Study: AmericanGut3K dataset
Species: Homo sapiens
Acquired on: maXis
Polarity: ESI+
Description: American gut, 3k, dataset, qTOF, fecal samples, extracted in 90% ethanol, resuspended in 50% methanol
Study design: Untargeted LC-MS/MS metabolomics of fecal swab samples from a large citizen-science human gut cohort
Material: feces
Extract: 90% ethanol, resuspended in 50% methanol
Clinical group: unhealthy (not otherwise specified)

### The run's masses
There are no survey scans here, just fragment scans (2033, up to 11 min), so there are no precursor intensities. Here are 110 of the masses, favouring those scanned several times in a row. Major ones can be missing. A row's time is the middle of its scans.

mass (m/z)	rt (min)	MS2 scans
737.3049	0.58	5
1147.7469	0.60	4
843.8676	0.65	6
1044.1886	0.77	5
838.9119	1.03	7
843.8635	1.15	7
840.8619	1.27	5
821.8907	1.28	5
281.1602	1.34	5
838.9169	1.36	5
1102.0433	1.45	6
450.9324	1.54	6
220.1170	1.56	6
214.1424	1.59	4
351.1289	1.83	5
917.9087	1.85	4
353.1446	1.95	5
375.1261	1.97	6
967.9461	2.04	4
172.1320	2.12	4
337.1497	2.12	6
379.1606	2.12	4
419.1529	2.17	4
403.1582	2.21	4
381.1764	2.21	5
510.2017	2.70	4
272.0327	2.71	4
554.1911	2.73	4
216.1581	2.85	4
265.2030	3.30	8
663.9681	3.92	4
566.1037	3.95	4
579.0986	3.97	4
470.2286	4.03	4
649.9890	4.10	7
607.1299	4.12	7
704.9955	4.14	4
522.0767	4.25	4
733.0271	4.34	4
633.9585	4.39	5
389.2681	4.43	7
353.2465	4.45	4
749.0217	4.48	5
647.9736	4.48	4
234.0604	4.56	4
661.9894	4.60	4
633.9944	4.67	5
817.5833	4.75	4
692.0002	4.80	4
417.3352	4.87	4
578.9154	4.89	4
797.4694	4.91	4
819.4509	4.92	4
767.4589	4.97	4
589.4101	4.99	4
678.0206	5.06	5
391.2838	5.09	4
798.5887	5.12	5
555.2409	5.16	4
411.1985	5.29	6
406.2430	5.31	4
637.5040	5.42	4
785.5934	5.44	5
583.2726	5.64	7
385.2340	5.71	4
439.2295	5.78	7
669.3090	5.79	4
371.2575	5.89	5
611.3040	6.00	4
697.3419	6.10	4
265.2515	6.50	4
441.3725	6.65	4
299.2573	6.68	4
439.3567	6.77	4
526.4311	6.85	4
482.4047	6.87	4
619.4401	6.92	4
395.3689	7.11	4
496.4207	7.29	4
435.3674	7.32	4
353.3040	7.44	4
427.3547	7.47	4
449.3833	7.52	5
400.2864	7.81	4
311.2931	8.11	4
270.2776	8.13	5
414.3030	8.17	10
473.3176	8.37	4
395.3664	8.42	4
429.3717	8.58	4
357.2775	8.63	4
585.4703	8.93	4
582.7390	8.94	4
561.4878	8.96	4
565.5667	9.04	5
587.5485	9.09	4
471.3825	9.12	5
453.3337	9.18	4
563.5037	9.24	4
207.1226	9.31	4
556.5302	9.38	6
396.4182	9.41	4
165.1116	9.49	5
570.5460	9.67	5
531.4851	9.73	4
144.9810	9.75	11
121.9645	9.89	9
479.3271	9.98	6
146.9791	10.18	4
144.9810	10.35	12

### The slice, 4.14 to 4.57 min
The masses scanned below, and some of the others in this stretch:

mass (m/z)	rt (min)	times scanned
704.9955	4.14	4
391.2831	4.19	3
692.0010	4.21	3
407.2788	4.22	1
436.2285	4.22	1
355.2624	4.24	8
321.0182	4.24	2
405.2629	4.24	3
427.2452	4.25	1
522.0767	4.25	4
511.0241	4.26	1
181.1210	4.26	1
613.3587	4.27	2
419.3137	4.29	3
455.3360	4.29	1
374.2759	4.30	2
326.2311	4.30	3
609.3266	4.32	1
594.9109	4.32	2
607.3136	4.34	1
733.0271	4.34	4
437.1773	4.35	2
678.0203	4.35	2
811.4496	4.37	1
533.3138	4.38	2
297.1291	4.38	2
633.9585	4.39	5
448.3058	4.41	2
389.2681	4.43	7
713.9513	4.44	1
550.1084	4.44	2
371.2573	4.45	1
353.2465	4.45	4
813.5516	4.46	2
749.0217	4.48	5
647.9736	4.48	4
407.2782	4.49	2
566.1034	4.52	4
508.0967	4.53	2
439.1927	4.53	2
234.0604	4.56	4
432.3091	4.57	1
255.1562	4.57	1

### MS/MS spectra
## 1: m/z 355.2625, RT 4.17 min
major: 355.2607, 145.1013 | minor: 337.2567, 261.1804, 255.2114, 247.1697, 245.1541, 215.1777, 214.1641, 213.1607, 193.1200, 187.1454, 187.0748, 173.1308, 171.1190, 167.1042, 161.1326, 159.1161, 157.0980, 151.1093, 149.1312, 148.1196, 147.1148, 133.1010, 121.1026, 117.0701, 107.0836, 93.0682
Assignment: Ion formula C24H35O2+; adduct and structure open. Possibly formed in the source.

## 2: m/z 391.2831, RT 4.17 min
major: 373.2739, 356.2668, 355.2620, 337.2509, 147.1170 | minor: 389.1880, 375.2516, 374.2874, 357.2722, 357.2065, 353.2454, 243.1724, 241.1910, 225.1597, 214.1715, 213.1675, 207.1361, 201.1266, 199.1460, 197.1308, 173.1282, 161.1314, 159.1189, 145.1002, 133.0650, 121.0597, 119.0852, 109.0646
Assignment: [M+H-H2O]+ of C24H40O5; probably cholic acid, CC(CCC(=O)O)C1CCC2C3C(O)CC4CC(O)CCC4(C)C3CC(O)C12C or a near isomer. Estimated probability 0.74. Likely class: Steroids and steroid derivatives.
Assigned peaks:
m/z 355.2620 C24H35O2+ loss of 2 H2O
m/z 337.2509 C24H33O+ loss of 3 H2O
m/z 243.1724 C17H23O+
m/z 207.1361 C13H19O2+
m/z 201.1266 C14H17O+
m/z 199.1460 C15H19+
m/z 197.1308 C15H17+
m/z 161.1314 C12H17+
m/z 145.1002 C11H13+
m/z 133.0650 C9H9O+
m/z 119.0852 C9H11+
m/z 109.0646 C7H9O+
Chance of each structure:
cholic acid, CC(CCC(=O)O)C1CCC2C3C(O)CC4CC(O)CCC4(C)C3CC(O)C12C as [M+H-H2O]+: 0.35
CC(CCC(=O)O)C1CCC2C3CCC4CC(O)CCC4(C)C34OC4CC12C as [M+H]+: 0.04
3beta-Hydroxy-11-oxo-5beta-cholan-24-oic Acid, CC(CCC(=O)O)C1CCC2C3CCC4CC(O)CCC4(C)C3C(=O)CC12C as [M+H]+: 0.04
CC(CCC(=O)O)C1CCC2C3C(O)CC4CC(O)CCC4(C)C3C(O)CC12C as [M+H-H2O]+: 0.04
3alpha,12alpha,15alpha-Trihydroxy-5beta-cholan-24-oic Acid, CC(CCC(=O)O)C1CC(O)C2C3CCC4CC(O)CCC4(C)C3CC(O)C12C as [M+H-H2O]+: 0.04
something else: 0.49

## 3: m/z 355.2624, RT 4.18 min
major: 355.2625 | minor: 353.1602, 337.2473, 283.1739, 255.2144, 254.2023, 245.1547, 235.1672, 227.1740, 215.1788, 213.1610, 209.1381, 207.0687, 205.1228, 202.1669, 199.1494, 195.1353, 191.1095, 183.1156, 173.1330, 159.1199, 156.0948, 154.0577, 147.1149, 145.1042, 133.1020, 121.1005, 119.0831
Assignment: Ion formula C24H35O2+; adduct and structure open. Possibly formed in the source.

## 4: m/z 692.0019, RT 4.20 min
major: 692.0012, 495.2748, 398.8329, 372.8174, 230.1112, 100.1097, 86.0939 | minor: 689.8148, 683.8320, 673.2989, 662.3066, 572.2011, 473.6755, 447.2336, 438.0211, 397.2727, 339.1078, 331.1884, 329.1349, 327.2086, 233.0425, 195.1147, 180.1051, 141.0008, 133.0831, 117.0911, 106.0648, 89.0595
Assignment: Fragments with one fitting formula: 117.0911 C6H13O2+, 106.0648 C7H8N+, 89.0595 C4H9O2+. No formula scored well. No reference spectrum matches.

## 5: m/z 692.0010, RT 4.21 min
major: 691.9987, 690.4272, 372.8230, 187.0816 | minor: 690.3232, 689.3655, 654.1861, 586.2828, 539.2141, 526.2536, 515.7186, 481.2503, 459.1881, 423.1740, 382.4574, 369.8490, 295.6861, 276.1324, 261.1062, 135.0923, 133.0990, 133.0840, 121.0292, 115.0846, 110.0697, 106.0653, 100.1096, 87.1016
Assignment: Fragments with one fitting formula: 115.0846 C5H11N2O+, 106.0653 C7H8N+. No formula scored well. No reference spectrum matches.

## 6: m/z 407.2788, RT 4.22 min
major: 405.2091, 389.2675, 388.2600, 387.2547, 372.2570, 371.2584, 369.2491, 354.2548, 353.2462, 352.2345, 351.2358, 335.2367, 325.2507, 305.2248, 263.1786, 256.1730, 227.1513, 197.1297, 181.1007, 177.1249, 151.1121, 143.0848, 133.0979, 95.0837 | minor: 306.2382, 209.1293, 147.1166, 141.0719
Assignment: Ion formula C24H39O5+; adduct and structure open. Estimated probability 1.00. Likely class: Steroids and steroid derivatives.
Assigned peaks:
m/z 389.2675 C24H37O4+ loss of H2O
m/z 388.2600 C24H36O4+•
m/z 354.2548 C24H34O2+•
m/z 353.2462 C24H33O2+ loss of 3 H2O
m/z 352.2345 C24H32O2+•
m/z 335.2367 C24H31O+
m/z 325.2507 C23H33O+
m/z 305.2248 C23H29+
m/z 209.1293 C16H17+
m/z 197.1297 C15H17+
m/z 181.1007 C14H13+
m/z 177.1249 C12H17O+
m/z 147.1166 C11H15+
m/z 143.0848 C11H11+
m/z 95.0837 C7H11+

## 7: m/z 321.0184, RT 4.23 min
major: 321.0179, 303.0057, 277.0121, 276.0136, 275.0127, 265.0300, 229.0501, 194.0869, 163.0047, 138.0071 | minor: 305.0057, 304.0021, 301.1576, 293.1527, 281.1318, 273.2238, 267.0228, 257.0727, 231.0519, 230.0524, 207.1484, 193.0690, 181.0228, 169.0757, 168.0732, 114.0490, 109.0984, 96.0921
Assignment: [M+H]+ of C15H10Cl2N2O2; best candidate, uncertain: lorazepam, O=C1Nc2ccc(Cl)cc2C(c2ccccc2Cl)=NC1O. Estimated probability 0.61. Likely class: Benzodiazepines.
Assigned peaks:
m/z 321.0179 C15H11Cl2N2O2+ (precursor)
m/z 303.0057 C15H9Cl2N2O+ loss of H2O
m/z 275.0127 C14H9Cl2N2+ loss of CH2O2
m/z 229.0501 C13H10ClN2+ loss of C2HClO2
m/z 169.0757 C11H9N2+
m/z 163.0047 C8H4ClN2+
Chance of each structure for C15H10Cl2N2O2 [M+H]+:
lorazepam, O=C1Nc2ccc(Cl)cc2C(c2ccccc2Cl)=NC1O: 0.61
O=C1Cc2ccc(Cl)nc2C(c2ccccc2Cl)=NC1O: 0.11
O=C1C(O)N=C(c2ccccc2Cl)c2ccccc2N1Cl: 0.06
O=C1CN(O)C(c2ccccc2Cl)=c2cc(Cl)ccc2=N1: 0.04
something else: 0.18

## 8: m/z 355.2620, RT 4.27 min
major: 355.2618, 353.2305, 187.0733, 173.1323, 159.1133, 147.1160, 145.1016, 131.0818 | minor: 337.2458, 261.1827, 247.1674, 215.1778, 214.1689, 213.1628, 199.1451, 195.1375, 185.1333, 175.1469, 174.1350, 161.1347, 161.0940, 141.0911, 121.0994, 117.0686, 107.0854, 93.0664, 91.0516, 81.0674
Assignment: Ion formula C24H35O2+; adduct and structure open.

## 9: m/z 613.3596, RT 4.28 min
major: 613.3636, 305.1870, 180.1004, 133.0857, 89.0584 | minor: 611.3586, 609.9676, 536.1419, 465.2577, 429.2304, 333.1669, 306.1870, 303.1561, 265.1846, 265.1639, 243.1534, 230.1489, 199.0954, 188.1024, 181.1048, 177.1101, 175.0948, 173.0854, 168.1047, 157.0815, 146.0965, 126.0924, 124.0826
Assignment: Tentative composition C33H49N4O7+. A better scan would help confirm this. Estimated probability 0.72.
Assigned peaks:
m/z 305.1870 C22H25O+
m/z 265.1846 C10H25N4O4+
m/z 180.1004 C10H14NO2+
m/z 146.0965 C10H12N+

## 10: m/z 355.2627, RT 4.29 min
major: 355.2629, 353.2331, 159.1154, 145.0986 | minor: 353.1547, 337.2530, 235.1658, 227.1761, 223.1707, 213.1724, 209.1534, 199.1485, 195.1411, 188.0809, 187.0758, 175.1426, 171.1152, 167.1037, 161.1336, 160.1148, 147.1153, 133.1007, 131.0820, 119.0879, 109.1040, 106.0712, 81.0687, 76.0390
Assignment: Ion formula C24H35O2+; adduct and structure open.

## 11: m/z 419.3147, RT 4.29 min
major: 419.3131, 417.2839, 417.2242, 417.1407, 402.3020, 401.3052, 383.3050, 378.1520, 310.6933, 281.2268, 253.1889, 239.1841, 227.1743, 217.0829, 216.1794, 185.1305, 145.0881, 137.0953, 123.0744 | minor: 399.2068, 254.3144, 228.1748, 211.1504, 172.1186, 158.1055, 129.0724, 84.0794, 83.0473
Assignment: Tentative composition C26H43O4+. Much of the strong signal is not assigned to this ion.

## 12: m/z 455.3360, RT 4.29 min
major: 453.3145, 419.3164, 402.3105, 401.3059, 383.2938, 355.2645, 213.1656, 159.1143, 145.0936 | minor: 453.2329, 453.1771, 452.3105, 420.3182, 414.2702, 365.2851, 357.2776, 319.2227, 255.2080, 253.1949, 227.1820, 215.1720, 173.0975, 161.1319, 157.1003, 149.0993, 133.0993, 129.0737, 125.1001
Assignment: Tentative composition C26H47O6+. This ion alone may not settle the call.

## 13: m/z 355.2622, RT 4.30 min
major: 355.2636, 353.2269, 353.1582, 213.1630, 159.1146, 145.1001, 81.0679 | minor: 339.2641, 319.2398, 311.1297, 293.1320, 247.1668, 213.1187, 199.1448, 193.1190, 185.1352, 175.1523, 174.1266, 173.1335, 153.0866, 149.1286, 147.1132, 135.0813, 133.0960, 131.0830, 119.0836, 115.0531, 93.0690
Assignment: Neutral losses: 2 H2O to 319.2398. Fragments with one fitting formula: 145.1001 C11H13+, 115.0531 C9H7+, 93.0690 C7H9+. No formula scored well. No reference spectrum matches.

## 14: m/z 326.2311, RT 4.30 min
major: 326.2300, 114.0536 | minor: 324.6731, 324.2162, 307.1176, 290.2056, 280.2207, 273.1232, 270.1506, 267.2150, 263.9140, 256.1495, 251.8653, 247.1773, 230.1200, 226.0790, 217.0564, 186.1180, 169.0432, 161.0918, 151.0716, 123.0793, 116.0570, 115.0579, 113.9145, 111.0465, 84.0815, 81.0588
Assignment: C18H32NO4+; most likely C18H31NO4 as [M+H]+. No structure assigned. Estimated probability 0.72.
Assigned peaks:
m/z 326.2300 C18H32NO4+ (precursor)
m/z 114.0536 C5H8NO2+
Chance of each structure for C18H31NO4 [M+H]+:
Tumonoic acid E, CCCCC(C)C=C(C)C(O)C(C)C(=O)N1CCCC1C(=O)O: 0.31
something else: 0.69

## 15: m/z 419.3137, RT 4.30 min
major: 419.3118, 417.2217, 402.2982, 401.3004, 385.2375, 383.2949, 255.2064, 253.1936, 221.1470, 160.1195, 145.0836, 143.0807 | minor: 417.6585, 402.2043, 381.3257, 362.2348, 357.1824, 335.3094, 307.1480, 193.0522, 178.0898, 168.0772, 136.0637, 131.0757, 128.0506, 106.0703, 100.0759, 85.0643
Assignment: Tentative composition C26H43O4+.

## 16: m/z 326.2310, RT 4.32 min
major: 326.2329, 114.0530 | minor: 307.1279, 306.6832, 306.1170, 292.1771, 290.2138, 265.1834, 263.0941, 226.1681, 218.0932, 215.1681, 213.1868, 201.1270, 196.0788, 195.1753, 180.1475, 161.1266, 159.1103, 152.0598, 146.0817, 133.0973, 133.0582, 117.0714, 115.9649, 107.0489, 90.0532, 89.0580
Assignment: C18H32NO4+; most likely C18H31NO4 as [M+H]+. No structure assigned. A better scan would help confirm this. Estimated probability 0.72.
Assigned peaks:
m/z 326.2329 C18H32NO4+ (precursor)
m/z 114.0530 C5H8NO2+

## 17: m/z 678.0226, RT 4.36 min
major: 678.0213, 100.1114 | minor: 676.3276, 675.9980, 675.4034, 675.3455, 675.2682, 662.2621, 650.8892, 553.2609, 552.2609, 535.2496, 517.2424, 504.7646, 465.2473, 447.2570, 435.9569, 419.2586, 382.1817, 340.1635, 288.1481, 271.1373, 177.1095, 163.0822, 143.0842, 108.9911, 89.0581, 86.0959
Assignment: Fragments with one fitting formula: 143.0842 C11H11+, 100.1114 C6H14N+, 89.0581 C4H9O2+, 86.0959 C5H12N+. No formula scored well. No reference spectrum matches.

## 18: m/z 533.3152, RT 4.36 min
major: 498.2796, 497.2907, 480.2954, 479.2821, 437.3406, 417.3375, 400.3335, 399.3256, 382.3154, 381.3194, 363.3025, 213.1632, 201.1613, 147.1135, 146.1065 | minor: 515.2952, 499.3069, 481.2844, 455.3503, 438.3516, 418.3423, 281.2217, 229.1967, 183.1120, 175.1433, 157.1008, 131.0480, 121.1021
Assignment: [M+H]+ of C27H48O8S; probably CC(CCCC(C)(O)COS(=O)(=O)O)C1CCC2C3C(O)CC4CC(O)CCC4(C)C3CC(O)C12C or a near isomer. Estimated probability 0.79.
Assigned peaks:
m/z 497.2907 C27H45O6S+ loss of 2 H2O
m/z 479.2821 C27H43O5S+ loss of 3 H2O
m/z 417.3375 C24H49O3S+
m/z 399.3256 C24H47O2S+
m/z 363.3025 C24H43S+
m/z 229.1967 C14H29S+
m/z 213.1632 C16H21+
m/z 201.1613 C15H21+
m/z 157.1008 C12H13+
m/z 131.0480 C9H7O+
Chance of each structure for C27H48O8S [M+H]+:
CC(CCCC(C)(O)COS(=O)(=O)O)C1CCC2C3C(O)CC4CC(O)CCC4(C)C3CC(O)C12C: 0.07
5b-Cyprinol sulfate, CC(CCCC(CO)COS(=O)(=O)O)C1CCC2C3C(O)CC4CC(O)CCC4(C)C3CC(O)C12C: 0.03
something else: 0.90

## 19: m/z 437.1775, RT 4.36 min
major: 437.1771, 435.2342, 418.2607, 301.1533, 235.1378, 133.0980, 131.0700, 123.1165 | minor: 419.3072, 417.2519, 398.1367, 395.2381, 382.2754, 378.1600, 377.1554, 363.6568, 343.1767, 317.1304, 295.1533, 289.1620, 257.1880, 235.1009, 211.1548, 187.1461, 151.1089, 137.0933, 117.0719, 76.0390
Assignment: Tentative composition C20H30NaO9+. A better scan would help confirm this.

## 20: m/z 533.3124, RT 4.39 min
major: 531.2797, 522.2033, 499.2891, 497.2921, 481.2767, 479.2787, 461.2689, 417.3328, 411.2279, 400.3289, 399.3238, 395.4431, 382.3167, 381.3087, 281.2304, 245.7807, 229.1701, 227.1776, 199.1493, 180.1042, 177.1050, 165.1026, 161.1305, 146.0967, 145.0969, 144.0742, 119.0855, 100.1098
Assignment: C27H49O8S+; most likely C27H48O8S as [M+H]+. No structure assigned.

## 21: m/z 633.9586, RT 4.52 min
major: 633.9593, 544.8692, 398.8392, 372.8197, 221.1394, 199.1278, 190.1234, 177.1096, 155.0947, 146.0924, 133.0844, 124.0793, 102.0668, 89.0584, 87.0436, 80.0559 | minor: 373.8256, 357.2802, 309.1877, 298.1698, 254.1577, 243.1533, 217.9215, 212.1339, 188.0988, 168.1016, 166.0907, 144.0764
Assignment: Fragments with one fitting formula: 89.0584 C4H9O2+, 87.0436 C4H7O2+. No formula scored well. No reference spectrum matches.

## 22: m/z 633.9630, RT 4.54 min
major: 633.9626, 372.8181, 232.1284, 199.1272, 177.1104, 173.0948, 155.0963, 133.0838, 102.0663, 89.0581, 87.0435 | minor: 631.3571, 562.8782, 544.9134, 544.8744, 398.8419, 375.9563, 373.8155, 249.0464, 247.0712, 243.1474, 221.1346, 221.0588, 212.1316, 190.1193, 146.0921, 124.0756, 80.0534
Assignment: Fragments with one fitting formula: 124.0756 C7H10NO+, 89.0581 C4H9O2+, 87.0435 C4H7O2+. No formula scored well. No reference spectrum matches.

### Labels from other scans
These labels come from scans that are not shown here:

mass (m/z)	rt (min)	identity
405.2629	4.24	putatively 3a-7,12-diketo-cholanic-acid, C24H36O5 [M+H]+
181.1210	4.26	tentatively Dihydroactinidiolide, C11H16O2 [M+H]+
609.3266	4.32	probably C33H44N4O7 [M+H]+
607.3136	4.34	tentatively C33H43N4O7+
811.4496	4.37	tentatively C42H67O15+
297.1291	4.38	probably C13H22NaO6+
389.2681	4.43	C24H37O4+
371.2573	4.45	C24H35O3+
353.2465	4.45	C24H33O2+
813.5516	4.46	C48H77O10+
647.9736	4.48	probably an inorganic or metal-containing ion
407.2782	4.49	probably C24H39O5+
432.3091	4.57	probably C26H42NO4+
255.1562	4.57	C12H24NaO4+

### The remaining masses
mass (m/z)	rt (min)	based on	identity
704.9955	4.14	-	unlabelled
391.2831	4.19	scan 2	likely cholic acid or an isomer, C24H40O5 [M+H-H2O]+
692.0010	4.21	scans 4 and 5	unlabelled
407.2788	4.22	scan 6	C24H39O5+
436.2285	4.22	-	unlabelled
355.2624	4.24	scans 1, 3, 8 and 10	probably C24H35O2+
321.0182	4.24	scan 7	tentatively lorazepam, C15H10Cl2N2O2 [M+H]+
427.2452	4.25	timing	probably [M+Na]+ of the molecule that gives 405.2629 (putatively 3a-7,12-diketo-cholanic-acid)
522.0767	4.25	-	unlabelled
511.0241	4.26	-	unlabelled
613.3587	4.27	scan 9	tentatively C33H49N4O7+
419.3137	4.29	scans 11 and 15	tentatively C26H43O4+ (the spectrum may be mixed)
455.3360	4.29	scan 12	tentatively C26H47O6+
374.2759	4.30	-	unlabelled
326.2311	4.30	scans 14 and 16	probably C18H31NO4 [M+H]+
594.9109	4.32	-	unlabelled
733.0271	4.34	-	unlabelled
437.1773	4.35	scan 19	tentatively C20H30NaO9+
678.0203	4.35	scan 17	unlabelled
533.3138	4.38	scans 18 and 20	likely CC(CCCC(C)(O)COS(=O)(=O)O)C1CCC2C3C(O)CC4CC(O)CCC4(C)C3CC(O)C12C or an isomer, C27H48O8S [M+H]+
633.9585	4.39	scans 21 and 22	unlabelled
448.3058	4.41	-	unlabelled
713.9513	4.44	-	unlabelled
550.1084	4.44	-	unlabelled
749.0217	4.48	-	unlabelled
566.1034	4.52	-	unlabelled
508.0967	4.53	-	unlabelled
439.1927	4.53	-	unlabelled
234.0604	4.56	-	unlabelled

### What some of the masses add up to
- At 4.24 min, 2 masses probably come from one molecule, putatively 3a-7,12-diketo-cholanic-acid (C24H36O5): 405.2629 [M+H]+ and 427.2452 [M+Na]+.